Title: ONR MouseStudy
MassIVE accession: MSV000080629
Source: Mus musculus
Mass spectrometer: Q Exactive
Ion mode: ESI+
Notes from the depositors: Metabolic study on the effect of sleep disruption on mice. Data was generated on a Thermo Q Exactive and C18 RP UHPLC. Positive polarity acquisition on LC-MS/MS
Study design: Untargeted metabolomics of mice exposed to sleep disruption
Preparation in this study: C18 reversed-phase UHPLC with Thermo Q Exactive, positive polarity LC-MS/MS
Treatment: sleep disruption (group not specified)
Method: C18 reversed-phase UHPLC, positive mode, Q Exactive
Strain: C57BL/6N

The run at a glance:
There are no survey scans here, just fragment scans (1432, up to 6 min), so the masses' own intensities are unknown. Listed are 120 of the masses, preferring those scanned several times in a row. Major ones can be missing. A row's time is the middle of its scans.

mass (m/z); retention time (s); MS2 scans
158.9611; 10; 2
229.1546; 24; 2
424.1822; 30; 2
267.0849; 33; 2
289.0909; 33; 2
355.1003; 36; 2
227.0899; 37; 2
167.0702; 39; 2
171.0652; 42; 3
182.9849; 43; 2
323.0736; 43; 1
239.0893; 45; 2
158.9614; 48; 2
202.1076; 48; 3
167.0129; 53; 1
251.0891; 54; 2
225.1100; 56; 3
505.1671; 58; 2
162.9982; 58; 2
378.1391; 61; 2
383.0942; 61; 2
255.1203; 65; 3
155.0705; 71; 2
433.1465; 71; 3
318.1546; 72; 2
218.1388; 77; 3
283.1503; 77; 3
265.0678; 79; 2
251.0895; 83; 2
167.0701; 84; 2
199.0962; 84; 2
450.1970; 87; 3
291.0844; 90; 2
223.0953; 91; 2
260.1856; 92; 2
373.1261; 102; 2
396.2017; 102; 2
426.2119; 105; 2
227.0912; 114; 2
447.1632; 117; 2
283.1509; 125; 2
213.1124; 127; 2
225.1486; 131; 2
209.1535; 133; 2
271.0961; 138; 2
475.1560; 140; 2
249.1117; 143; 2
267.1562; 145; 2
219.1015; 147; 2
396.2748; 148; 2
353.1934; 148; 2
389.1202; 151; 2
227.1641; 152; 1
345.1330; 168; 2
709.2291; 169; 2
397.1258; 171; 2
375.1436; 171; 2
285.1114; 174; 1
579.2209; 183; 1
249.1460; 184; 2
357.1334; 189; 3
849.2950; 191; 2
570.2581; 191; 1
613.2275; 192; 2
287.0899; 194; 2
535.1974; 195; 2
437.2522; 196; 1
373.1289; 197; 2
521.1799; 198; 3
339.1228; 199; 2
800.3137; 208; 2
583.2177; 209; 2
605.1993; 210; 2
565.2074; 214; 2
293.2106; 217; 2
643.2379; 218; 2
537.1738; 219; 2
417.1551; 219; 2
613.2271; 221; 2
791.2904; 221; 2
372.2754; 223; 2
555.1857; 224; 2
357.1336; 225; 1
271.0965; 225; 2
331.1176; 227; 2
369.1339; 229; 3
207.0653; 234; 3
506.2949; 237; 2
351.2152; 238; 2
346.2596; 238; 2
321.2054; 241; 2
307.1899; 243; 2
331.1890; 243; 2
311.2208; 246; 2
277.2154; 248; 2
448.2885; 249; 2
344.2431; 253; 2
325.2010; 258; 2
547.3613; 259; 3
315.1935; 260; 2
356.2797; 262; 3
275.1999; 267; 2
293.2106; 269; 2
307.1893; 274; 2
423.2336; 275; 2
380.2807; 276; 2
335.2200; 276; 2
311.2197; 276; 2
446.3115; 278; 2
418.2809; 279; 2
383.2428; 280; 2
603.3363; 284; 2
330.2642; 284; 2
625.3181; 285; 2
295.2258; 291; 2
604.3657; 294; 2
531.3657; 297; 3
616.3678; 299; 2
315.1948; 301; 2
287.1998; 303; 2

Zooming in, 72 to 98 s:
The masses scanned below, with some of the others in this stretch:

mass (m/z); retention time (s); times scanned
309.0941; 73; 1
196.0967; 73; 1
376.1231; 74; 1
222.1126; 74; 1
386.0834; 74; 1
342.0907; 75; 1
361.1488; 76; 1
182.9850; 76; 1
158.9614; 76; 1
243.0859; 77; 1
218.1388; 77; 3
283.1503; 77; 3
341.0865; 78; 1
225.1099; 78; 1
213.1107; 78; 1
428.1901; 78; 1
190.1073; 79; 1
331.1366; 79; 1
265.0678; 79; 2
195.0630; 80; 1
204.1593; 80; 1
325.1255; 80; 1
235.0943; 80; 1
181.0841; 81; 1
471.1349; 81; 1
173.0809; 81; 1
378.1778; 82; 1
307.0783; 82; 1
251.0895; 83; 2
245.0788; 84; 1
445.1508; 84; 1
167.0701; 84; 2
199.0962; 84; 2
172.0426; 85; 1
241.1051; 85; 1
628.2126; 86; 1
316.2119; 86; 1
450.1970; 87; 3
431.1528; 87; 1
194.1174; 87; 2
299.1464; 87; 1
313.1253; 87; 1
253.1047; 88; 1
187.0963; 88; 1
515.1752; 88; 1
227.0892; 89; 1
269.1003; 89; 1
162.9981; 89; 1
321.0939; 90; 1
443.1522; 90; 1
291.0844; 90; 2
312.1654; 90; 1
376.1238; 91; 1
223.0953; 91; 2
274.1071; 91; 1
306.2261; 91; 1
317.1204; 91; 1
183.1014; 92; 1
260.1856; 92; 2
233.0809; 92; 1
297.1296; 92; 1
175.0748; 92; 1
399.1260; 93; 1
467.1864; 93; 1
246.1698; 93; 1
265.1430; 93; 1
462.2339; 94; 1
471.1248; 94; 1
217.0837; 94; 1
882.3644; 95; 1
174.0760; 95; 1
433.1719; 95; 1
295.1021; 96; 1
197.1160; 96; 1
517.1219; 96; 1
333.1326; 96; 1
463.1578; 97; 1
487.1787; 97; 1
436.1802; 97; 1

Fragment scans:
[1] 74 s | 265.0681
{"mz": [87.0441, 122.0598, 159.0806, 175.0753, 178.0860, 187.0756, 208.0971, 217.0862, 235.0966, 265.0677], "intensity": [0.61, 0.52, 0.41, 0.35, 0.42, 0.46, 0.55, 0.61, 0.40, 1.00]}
The ion is C11H14NaO6+. This ion alone may not settle the call.

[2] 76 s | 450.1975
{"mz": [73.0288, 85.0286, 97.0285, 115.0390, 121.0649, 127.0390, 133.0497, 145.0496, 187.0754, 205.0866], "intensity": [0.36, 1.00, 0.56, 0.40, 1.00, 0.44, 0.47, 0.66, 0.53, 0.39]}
The ion is C19H32NO11+. Likely class: Organooxygen compounds.
Fragment ions:
205.0866 = C12H13O3+
187.0754 = C12H11O2+
145.0496 = C6H9O4+
133.0497 = C5H9O4+
127.0390 = C6H7O3+
121.0649 = C8H9O+
115.0390 = C5H7O3+
97.0285 = C5H5O2+
85.0286 = C4H5O2+
73.0288 = C3H5O2+

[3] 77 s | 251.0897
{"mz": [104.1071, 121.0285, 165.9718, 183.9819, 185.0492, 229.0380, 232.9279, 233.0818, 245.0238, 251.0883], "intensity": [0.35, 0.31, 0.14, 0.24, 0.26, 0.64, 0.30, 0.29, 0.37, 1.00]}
Ion formula probably C11H16NaO5+. This ion alone may not settle the call. Some main peaks are unassigned, so the spectrum may be mixed.

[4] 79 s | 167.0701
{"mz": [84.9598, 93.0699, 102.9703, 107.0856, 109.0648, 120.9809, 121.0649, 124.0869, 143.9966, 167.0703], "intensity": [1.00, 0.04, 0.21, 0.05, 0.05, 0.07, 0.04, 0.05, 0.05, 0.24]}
The ion is C9H11O3+. A better scan would help confirm this. Some main peaks are unassigned, so the spectrum may be mixed.

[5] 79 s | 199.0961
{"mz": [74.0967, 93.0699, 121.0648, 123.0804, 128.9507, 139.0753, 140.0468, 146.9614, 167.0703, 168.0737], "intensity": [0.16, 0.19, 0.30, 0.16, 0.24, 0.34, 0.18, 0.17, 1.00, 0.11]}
Ion C10H15O4+, likely [M+H]+ of C10H14O4; structure open.
Fragment ions:
167.0703 = C9H11O3+ loss of CH4O
140.0468 = C7H8O3+•
139.0753 = C8H11O2+ loss of C2H4O2
123.0804 = C8H11O+ loss of C2H4O3
121.0648 = C8H9O+ loss of C2H6O3
93.0699 = C7H9+

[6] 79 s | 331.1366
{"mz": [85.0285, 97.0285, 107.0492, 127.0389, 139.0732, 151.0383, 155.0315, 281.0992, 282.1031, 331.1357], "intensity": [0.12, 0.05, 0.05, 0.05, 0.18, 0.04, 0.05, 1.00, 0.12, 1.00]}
Low-mass fragments fit 97.0285 C5H5O2+, 85.0285 C4H5O2+. Candidate ion formulas, none certain: C13H24NaO8+ 0.40.

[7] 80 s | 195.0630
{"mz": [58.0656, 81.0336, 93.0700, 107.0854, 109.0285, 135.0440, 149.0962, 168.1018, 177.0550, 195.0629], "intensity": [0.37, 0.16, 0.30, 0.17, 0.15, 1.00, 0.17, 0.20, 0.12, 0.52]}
The ion is C8H12NaO4+. This ion alone may not settle the call.
Fragment ions:
195.0629 = precursor
135.0440 = C8H7O2+
109.0285 = C6H5O2+
93.0700 = C7H9+
81.0336 = C5H5O+

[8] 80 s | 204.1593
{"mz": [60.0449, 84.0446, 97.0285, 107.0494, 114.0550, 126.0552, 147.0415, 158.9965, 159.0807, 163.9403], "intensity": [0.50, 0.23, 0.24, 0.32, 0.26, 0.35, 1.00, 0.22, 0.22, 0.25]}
The ion is C10H22NO3+. Some main peaks are unassigned, so the spectrum may be mixed.

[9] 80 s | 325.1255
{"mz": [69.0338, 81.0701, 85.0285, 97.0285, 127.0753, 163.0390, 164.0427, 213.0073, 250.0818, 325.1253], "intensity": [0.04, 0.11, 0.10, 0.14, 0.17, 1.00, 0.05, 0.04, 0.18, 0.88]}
Ion formula probably C14H22NaO7+.
Fragment ions:
325.1253 = precursor
250.0818 = C11H15NaO5+•
163.0390 = C9H7O3+
127.0753 = C7H11O2+
97.0285 = C5H5O2+
85.0285 = C4H5O2+
81.0701 = C6H9+

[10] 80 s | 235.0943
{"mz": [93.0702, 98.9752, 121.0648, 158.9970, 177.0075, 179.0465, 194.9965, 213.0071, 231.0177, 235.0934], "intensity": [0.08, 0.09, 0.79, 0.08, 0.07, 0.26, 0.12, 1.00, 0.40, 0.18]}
The ion is C11H16NaO4+. This ion alone may not settle the call. Some main peaks are unassigned, so the spectrum may be mixed.

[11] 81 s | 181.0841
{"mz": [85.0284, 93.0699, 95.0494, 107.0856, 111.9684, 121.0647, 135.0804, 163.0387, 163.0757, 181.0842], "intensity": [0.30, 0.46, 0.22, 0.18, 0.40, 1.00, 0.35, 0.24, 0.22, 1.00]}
Ion formula probably C8H14NaO3+. A better scan would help confirm this.
Fragment ions:
181.0842 = precursor
121.0647 = C8H9O+
107.0856 = C8H11+
95.0494 = C6H7O+
93.0699 = C7H9+
85.0284 = C4H5O2+ loss of C4H9NaO

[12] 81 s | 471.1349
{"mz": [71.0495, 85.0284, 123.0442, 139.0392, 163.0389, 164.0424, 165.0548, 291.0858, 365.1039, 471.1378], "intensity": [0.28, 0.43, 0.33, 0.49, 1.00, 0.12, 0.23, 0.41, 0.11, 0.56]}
Low-mass fragments fit 139.0392 C7H7O3+, 123.0442 C7H7O2+, 85.0284 C4H5O2+, 71.0495 C4H7O+. Candidate ion formulas, none certain: C18H23N4O11+ 0.27.

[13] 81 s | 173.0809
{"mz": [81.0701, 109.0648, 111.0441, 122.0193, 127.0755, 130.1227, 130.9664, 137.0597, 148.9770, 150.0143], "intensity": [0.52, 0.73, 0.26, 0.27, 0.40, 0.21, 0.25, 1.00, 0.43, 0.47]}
Ion C8H13O4+, likely [M+H]+ of C8H12O4; structure open.
Fragment ions:
137.0597 = C8H9O2+ loss of 2 H2O
127.0755 = C7H11O2+ loss of CH2O2
111.0441 = C6H7O2+ loss of C2H6O2
109.0648 = C7H9O+ loss of CH2O2 + H2O
81.0701 = C6H9+ loss of C2H4O4

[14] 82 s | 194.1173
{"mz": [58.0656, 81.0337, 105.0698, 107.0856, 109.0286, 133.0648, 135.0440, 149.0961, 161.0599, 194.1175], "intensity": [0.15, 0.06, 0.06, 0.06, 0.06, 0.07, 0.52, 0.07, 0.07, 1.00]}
The ion is C11H16NO2+.
Fragment ions:
194.1175 = precursor
149.0961 = C10H13O+ loss of CH3NO
135.0440 = C8H7O2+ loss of C3H9N
133.0648 = C9H9O+ loss of C2H7NO
109.0286 = C6H5O2+ loss of C5H11N
107.0856 = C8H11+ loss of C3H5NO2
105.0698 = C8H9+ loss of C3H7NO2
81.0337 = C5H5O+

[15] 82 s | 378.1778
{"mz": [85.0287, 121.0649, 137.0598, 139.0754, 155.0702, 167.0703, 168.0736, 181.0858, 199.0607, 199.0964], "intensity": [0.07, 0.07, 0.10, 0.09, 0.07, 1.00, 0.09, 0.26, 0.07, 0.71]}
Ion C16H28NO9+, likely [M+NH4]+ of C16H24O9; structure open.
Fragment ions:
199.0964 = C10H15O4+
199.0607 = C9H11O5+
181.0858 = C10H13O3+
167.0703 = C9H11O3+
155.0702 = C8H11O3+
139.0754 = C8H11O2+
137.0598 = C8H9O2+
121.0649 = C8H9O+
85.0287 = C4H5O2+

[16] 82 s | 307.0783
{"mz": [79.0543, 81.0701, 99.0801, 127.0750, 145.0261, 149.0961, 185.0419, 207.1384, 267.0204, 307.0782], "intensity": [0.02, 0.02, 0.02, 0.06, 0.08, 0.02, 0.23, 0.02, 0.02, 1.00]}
Ion C13H16NaO7+, likely [M+Na]+ of C13H16O7; structure open.
Ranked candidates for C13H16O7 [M+Na]+:
Helicin, O=Cc1ccccc1OC1OC(CO)C(O)C(O)C1O: 0.25
Helicid, O=Cc1ccc(OC2OC(CO)C(O)C(O)C2O)cc1: 0.13
Benzoyl-beta-D-glucoside, O=C(OC1OC(CO)C(O)C(O)C1O)c1ccccc1: 0.05
none of these: 0.57
Fragment ions:
307.0782 = precursor
185.0419 = C6H10NaO5+
149.0961 = C10H13O+
145.0261 = C7H6NaO2+
127.0750 = C7H11O2+
99.0801 = C6H11O+
81.0701 = C6H9+
79.0543 = C6H7+

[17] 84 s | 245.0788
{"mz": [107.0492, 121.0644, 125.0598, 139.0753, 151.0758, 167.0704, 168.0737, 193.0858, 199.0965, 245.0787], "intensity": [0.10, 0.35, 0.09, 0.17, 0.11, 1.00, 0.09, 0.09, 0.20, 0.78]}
Ion C12H14NaO4+, likely [M+Na]+ of C12H14O4; structure open. This ion alone may not settle the call.
Fragment ions:
245.0787 = precursor
193.0858 = C11H13O3+ loss of CHNaO
167.0704 = C9H11O3+ loss of C3H3NaO
151.0758 = C9H11O2+ loss of C3H3NaO2
139.0753 = C8H11O2+
125.0598 = C7H9O2+
121.0644 = C8H9O+
107.0492 = C7H7O+

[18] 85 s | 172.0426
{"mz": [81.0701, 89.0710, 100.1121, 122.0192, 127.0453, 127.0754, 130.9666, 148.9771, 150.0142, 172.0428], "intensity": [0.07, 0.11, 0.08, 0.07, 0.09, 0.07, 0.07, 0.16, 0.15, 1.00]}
Ion formula probably C7H10NO2S+. This spectrum alone may not be enough to confirm it.

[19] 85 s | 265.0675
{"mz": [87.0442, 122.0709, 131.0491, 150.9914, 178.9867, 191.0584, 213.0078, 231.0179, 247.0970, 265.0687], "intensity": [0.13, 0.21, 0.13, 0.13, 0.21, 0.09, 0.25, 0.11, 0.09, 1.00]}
Low-mass fragments fit 122.0709 C6H8N3+, 87.0442 C4H7O2+.

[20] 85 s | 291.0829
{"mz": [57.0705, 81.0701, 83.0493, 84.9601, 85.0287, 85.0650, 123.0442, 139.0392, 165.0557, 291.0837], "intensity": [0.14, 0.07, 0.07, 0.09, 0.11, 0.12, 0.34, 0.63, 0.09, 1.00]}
Low-mass fragments fit 139.0392 C7H7O3+, 123.0442 C7H7O2+, 85.0650 C5H9O+, 85.0287 C4H5O2+, 83.0493 C5H7O+, 81.0701 C6H9+, 57.0705 C4H9+. Candidate ion formulas, none certain: C10H15N2O8+ 0.23.

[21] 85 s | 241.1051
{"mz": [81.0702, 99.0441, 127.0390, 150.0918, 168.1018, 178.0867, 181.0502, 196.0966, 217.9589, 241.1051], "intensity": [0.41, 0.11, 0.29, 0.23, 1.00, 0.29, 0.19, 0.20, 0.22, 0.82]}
Low-mass fragments fit 150.0918 C9H12NO+, 127.0390 C6H7O3+, 99.0441 C5H7O2+, 81.0702 C6H9+.

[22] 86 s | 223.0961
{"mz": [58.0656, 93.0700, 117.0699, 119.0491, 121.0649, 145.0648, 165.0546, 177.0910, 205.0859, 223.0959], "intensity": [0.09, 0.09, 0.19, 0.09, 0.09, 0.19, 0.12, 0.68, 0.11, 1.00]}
Ion C12H15O4+, likely [M+H]+ of C12H14O4; structure open.
Fragment ions:
223.0959 = precursor
205.0859 = C12H13O3+ loss of H2O
177.0910 = C11H13O2+ loss of CH2O2
165.0546 = C9H9O3+ loss of C3H6O
145.0648 = C10H9O+ loss of C2H6O3
121.0649 = C8H9O+
119.0491 = C8H7O+
117.0699 = C9H9+
93.0700 = C7H9+

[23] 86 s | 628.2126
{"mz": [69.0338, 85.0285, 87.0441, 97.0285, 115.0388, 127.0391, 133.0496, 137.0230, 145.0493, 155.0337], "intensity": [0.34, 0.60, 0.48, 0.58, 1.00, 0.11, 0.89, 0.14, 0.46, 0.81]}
Low-mass fragments fit 127.0391 C6H7O3+, 115.0388 C5H7O3+, 97.0285 C5H5O2+, 87.0441 C4H7O2+, 85.0285 C4H5O2+, 69.0338 C4H5O+.

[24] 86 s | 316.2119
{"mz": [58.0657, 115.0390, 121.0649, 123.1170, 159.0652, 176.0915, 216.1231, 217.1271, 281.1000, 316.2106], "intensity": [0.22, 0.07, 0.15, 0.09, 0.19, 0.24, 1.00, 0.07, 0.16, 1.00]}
Tentatively COC(=O)CCC(=O)OCCN1C(C)(C)CC(O)CC1(C)C (C16H29NO5, [M+H]+).
Ranked candidates for C16H29NO5 [M+H]+:
COC(=O)CCC(=O)OCCN1C(C)(C)CC(O)CC1(C)C: 0.60
C=C(CC(=O)OC)OOCCN1C(C)(C)CC(O)CC1(C)C: 0.06
COC(=O)CCC(=O)OCCN1C(C)(C)CCC(O)C1(C)C: 0.03
none of these: 0.31
Fragment ions:
316.2106 = precursor
216.1231 = C10H18NO4+
176.0915 = C7H14NO4+
159.0652 = C7H11O4+
123.1170 = C9H15+
121.0649 = C8H9O+
115.0390 = C5H7O3+
58.0657 = C3H8N+

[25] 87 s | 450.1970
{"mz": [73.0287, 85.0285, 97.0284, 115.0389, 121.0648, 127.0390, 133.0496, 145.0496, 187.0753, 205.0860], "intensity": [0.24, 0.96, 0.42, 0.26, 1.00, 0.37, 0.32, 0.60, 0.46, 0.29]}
Tentatively OCC1OC(OCCc2ccc(O)cc2)C(OC2OCC(O)C(O)C2O)C(O)C1O or a related isomer (C19H28O11, [M+NH4]+). Likely class: Organooxygen compounds.
Ranked candidates for C19H28O11 [M+NH4]+:
OCC1OC(OCCc2ccc(O)cc2)C(OC2OCC(O)C(O)C2O)C(O)C1O: 0.29
OCCc1ccc(OC2OC(COC3OCC(O)C(O)C3O)C(O)C(O)C2O)cc1: 0.09
Oc1ccc(CCOC2OC(COC3OCC(O)C(O)C3O)C(O)C(O)C2O)cc1: 0.08
Darendoside A, OCC1OC(OCCc2ccc(O)cc2)C(OC2OCC(O)(CO)C2O)C(O)C1O: 0.03
none of these: 0.51
Fragment ions:
205.0860 = C12H13O3+
187.0753 = C12H11O2+
145.0496 = C6H9O4+
133.0496 = C5H9O4+
127.0390 = C6H7O3+
121.0648 = C8H9O+
115.0389 = C5H7O3+
97.0284 = C5H5O2+
85.0285 = C4H5O2+
73.0287 = C3H5O2+

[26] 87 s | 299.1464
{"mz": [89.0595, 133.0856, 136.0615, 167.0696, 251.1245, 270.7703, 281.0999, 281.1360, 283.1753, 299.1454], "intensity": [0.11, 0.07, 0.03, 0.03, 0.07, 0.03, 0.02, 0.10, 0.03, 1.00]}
Mass differences fit H2O to 281.1360. Low-mass fragments fit 89.0595 C4H9O2+. Often a marker: 89.0595 (polyethylene glycol unit); isomers are possible. Candidate ion formulas, none certain: C13H24NaO6+ 0.13.

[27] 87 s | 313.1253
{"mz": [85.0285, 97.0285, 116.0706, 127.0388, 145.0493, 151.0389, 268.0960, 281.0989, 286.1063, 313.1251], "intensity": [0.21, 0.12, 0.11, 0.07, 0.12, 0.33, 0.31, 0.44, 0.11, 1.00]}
Mass differences fit CH4O to 281.0989. Low-mass fragments fit 116.0706 C5H10NO2+, 97.0285 C5H5O2+, 85.0285 C4H5O2+.

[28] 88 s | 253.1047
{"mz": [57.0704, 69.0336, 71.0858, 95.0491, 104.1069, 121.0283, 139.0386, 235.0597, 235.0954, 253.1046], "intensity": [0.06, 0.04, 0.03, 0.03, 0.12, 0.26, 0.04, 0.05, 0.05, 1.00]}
Ion formula probably C11H18NaO5+. This ion alone may not settle the call.
Fragment ions:
253.1046 = precursor
139.0386 = C7H7O3+
121.0283 = C7H5O2+
95.0491 = C6H7O+
71.0858 = C5H11+
69.0336 = C4H5O+
57.0704 = C4H9+

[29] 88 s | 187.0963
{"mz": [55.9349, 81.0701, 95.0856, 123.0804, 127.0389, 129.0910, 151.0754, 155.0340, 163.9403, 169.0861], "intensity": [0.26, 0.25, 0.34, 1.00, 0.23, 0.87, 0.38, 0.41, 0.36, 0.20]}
Ion C9H15O4+, likely [M+H]+ of C9H14O4; structure open.
Fragment ions:
169.0861 = C9H13O3+ loss of H2O
151.0754 = C9H11O2+ loss of 2 H2O
129.0910 = C7H13O2+ loss of C2H2O2
127.0389 = C6H7O3+ loss of C3H8O
123.0804 = C8H11O+ loss of CH2O2 + H2O
95.0856 = C7H11+ loss of C2H4O4
81.0701 = C6H9+

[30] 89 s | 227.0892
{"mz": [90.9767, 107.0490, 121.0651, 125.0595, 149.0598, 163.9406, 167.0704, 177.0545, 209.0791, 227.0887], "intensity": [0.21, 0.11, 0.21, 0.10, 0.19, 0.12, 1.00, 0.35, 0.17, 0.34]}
Ion C9H16NaO5+, likely [M+Na]+ of C9H16O5; structure open. This ion alone may not settle the call.
Fragment ions:
227.0887 = precursor
209.0791 = C9H14NaO4+ loss of H2O
167.0704 = C9H11O3+
149.0598 = C9H9O2+
125.0595 = C7H9O2+
121.0651 = C8H9O+
107.0490 = C7H7O+

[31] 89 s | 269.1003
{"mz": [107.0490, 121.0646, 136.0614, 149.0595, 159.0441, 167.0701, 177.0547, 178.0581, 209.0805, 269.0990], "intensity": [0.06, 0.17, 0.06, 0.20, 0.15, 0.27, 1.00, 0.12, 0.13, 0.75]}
Mass differences fit C2H4O2 to 209.0805.

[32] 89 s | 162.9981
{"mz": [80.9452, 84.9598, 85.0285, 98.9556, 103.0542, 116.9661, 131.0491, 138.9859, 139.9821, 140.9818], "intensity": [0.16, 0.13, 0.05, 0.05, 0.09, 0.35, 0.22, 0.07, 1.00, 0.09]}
Reads as inorganic or metal-containing ion.

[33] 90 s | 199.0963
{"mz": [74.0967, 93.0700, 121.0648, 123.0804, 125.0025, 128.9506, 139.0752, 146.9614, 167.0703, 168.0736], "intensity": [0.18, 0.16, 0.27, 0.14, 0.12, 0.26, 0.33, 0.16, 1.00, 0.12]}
Ion C10H15O4+, likely [M+H]+ of C10H14O4; structure open.
Fragment ions:
167.0703 = C9H11O3+ loss of CH4O
139.0752 = C8H11O2+ loss of C2H4O2
123.0804 = C8H11O+ loss of C2H4O3
121.0648 = C8H9O+ loss of C2H6O3
93.0700 = C7H9+

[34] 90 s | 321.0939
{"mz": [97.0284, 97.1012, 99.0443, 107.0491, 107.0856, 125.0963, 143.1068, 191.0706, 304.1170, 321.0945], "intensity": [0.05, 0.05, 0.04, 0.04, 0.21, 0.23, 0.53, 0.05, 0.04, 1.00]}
Ion formula probably C14H18NaO7+. This ion alone may not settle the call.
Fragment ions:
321.0945 = precursor
191.0706 = C11H11O3+
143.1068 = C8H15O2+
125.0963 = C8H13O+
107.0856 = C8H11+
107.0491 = C7H7O+
99.0443 = C5H7O2+
97.1012 = C7H13+
97.0284 = C5H5O2+

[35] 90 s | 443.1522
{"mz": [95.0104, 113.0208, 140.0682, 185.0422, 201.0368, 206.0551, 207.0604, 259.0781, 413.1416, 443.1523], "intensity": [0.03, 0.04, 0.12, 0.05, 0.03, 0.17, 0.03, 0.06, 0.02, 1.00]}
Ion C18H28NaO11+, likely [M+Na]+ of C18H28O11; structure open.
Fragment ions:
443.1523 = precursor
413.1416 = C17H26NaO10+ loss of CH2O
259.0781 = C9H16NaO7+
206.0551 = C9H11NaO4+•
201.0368 = C6H10NaO6+
185.0422 = C6H10NaO5+
113.0208 = C3H6NaO3+
95.0104 = C3H4NaO2+

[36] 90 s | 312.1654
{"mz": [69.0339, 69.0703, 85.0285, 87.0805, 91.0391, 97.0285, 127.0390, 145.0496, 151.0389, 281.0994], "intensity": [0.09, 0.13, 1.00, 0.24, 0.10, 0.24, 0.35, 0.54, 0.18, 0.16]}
Ion C12H26NO8+, likely [M+NH4]+ of C12H22O8; structure open.
Fragment ions:
151.0389 = C8H7O3+
145.0496 = C6H9O4+
127.0390 = C6H7O3+
97.0285 = C5H5O2+
91.0391 = C3H7O3+
87.0805 = C5H11O+
85.0285 = C4H5O2+
69.0703 = C5H9+
69.0339 = C4H5O+

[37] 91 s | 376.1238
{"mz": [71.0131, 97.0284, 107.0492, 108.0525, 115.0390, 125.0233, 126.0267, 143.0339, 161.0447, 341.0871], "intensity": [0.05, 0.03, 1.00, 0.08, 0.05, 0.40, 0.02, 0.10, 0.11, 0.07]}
Ion C15H22NO10+, likely [M+NH4]+ of C15H18O10; structure open.
Fragment ions:
341.0871 = C15H17O9+ loss of H2O + NH3
161.0447 = C6H9O5+
143.0339 = C6H7O4+
125.0233 = C6H5O3+
115.0390 = C5H7O3+
107.0492 = C7H7O+
71.0131 = C3H3O2+

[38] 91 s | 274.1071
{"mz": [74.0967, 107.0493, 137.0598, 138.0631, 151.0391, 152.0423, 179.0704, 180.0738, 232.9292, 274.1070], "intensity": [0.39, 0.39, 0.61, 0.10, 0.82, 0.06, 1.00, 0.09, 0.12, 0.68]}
Ion formula probably C15H16NO4+.
Fragment ions:
274.1070 = precursor
179.0704 = C10H11O3+ loss of C5H5NO
151.0391 = C8H7O3+
137.0598 = C8H9O2+
107.0493 = C7H7O+

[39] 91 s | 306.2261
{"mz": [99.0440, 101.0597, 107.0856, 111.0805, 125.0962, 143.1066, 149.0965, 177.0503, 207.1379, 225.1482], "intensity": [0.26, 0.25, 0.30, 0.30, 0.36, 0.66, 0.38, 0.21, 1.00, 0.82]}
Low-mass fragments fit 143.1066 C8H15O2+, 107.0856 C8H11+, 101.0597 C5H9O2+. Candidate ion formulas, none certain: C15H32NO5+ 0.31.

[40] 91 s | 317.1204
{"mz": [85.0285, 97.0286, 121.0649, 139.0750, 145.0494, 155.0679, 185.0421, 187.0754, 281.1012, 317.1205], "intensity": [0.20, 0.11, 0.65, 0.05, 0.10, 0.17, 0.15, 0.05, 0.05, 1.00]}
Elutes with scan 36, and together they fit one molecule, C12H22O8, as [M+NH4]+ there and [M+Na]+ here. So this ion is probably C12H22NaO8+.
Fragment ions:
317.1205 = precursor
185.0421 = C6H10NaO5+
155.0679 = C6H12NaO3+
145.0494 = C6H9O4+
139.0750 = C8H11O2+
121.0649 = C8H9O+
97.0286 = C5H5O2+
85.0285 = C4H5O2+

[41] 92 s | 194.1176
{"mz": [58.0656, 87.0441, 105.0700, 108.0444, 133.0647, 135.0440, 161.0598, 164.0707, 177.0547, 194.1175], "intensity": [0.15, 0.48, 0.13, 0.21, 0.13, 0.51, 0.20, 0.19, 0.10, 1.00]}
The ion is C11H16NO2+.
Fragment ions:
194.1175 = precursor
164.0707 = C9H10NO2+ loss of C2H6
135.0440 = C8H7O2+ loss of C3H9N
133.0647 = C9H9O+ loss of C2H7NO
105.0700 = C8H9+ loss of C3H7NO2
87.0441 = C4H7O2+

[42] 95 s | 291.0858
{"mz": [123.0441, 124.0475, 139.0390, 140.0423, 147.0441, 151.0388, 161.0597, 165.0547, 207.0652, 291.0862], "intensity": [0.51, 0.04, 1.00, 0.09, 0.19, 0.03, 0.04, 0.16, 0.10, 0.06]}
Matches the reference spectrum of epicatechin. Formula C15H14O6, ion [M+H]+, structure c1c(C2Oc3cc(O)cc(O)c3CC2O)ccc(O)c1O. Ambiguous: 3`,4,4`,5,7-Pentahydroxyflavan (Oc1cc(O)c2c(c1)OC(c1ccc(O)c(O)c1)CC2O) fits too.
Fragment ions:
291.0862 = precursor
207.0652 = C11H11O4+ loss of C4H4O2
165.0547 = C9H9O3+
161.0597 = C10H9O2+
151.0388 = C8H7O3+
147.0441 = C9H7O2+
139.0390 = C7H7O3+
123.0441 = C7H7O2+

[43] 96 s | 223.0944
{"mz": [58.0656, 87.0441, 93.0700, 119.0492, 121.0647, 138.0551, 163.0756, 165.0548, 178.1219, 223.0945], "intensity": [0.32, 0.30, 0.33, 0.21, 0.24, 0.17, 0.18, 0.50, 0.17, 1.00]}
Ion formula probably C10H16NaO4+. A better scan would help confirm this.

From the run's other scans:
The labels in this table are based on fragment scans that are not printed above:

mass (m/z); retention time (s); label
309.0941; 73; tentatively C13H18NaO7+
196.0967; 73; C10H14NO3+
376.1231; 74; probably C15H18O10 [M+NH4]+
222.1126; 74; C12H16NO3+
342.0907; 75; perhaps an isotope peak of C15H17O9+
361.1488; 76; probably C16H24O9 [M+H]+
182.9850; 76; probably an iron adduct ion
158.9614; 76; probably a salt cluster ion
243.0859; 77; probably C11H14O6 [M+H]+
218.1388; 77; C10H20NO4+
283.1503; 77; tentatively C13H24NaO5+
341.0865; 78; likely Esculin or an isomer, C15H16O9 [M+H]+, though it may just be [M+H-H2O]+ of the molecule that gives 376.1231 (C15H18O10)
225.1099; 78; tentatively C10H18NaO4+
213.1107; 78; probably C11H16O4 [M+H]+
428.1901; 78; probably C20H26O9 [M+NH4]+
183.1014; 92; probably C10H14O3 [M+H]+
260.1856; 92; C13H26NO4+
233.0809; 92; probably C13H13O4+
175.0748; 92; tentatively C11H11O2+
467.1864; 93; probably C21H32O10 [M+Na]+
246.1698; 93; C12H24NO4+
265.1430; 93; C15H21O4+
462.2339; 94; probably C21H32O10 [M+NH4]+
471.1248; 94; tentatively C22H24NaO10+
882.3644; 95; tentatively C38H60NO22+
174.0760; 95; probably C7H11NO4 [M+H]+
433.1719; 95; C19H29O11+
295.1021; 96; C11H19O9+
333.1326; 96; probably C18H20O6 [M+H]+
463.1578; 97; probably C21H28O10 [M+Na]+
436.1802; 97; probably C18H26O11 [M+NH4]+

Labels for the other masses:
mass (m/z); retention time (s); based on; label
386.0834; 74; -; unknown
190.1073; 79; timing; probably [M+NH4]+ of the molecule that gives 173.0809 (C8H12O4)
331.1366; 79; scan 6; unknown
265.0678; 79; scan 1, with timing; probably [M+Na]+ of the molecule that gives 243.0859 (C11H14O6)
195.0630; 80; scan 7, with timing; probably [M+Na]+ of the molecule that gives 173.0809 (C8H12O4)
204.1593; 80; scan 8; probably C10H22NO3+ (the spectrum may be mixed)
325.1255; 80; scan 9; tentatively C14H22NaO7+
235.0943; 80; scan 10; probably C11H16NaO4+ (the spectrum may be mixed)
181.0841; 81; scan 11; tentatively C8H14NaO3+
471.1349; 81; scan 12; unknown
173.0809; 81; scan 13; probably C8H12O4 [M+H]+
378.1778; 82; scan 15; probably C16H24O9 [M+NH4]+
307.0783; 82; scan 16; probably C13H16O7 [M+Na]+
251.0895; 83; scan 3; tentatively C11H16NaO5+ (the spectrum may be mixed)
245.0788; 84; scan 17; probably C12H14O4 [M+Na]+
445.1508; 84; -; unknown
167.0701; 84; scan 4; probably C9H11O3+ (the spectrum may be mixed)
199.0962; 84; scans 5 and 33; probably C10H14O4 [M+H]+
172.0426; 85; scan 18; tentatively C7H10NO2S+
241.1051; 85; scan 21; unknown
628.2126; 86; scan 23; unknown
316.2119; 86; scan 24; tentatively COC(=O)CCC(=O)OCCN1C(C)(C)CC(O)CC1(C)C, C16H29NO5 [M+H]+, usually a lab contaminant
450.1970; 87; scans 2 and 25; tentatively OCC1OC(OCCc2ccc(O)cc2)C(OC2OCC(O)C(O)C2O)C(O)C1O or an isomer, C19H28O11 [M+NH4]+
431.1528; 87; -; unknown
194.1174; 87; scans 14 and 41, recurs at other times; C11H16NO2+ (perhaps background, or a peak's tail)
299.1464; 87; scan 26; unknown
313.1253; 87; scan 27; unknown
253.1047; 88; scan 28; tentatively C11H18NaO5+
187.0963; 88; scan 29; probably C9H14O4 [M+H]+
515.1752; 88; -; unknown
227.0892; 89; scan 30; probably C9H16O5 [M+Na]+
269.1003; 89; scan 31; unknown
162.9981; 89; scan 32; probably an inorganic or metal-containing ion
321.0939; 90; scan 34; tentatively C14H18NaO7+
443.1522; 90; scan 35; probably C18H28O11 [M+Na]+
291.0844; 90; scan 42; putatively epicatechin or an isomer, C15H14O6 [M+H]+
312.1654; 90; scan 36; probably C12H22O8 [M+NH4]+
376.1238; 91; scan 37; probably C15H18O10 [M+NH4]+
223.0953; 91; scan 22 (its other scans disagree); probably C12H14O4 [M+H]+
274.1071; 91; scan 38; tentatively C15H16NO4+
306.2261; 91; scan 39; unknown
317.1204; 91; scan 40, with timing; probably [M+Na]+ of the molecule that gives 312.1654 (C12H22O8)
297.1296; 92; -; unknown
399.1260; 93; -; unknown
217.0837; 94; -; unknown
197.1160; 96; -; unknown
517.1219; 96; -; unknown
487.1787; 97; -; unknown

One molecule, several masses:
- At 77 s, 2 masses probably come from one molecule, C11H14O6: 243.0859 [M+H]+ and 265.0678 [M+Na]+.
- At 81 s, 3 masses probably come from one molecule, C8H12O4: 173.0809 [M+H]+, 195.0630 [M+Na]+ and 190.1073 [M+NH4]+.
- At 90 s, 2 masses probably come from one molecule, C12H22O8: 312.1654 [M+NH4]+ and 317.1204 [M+Na]+.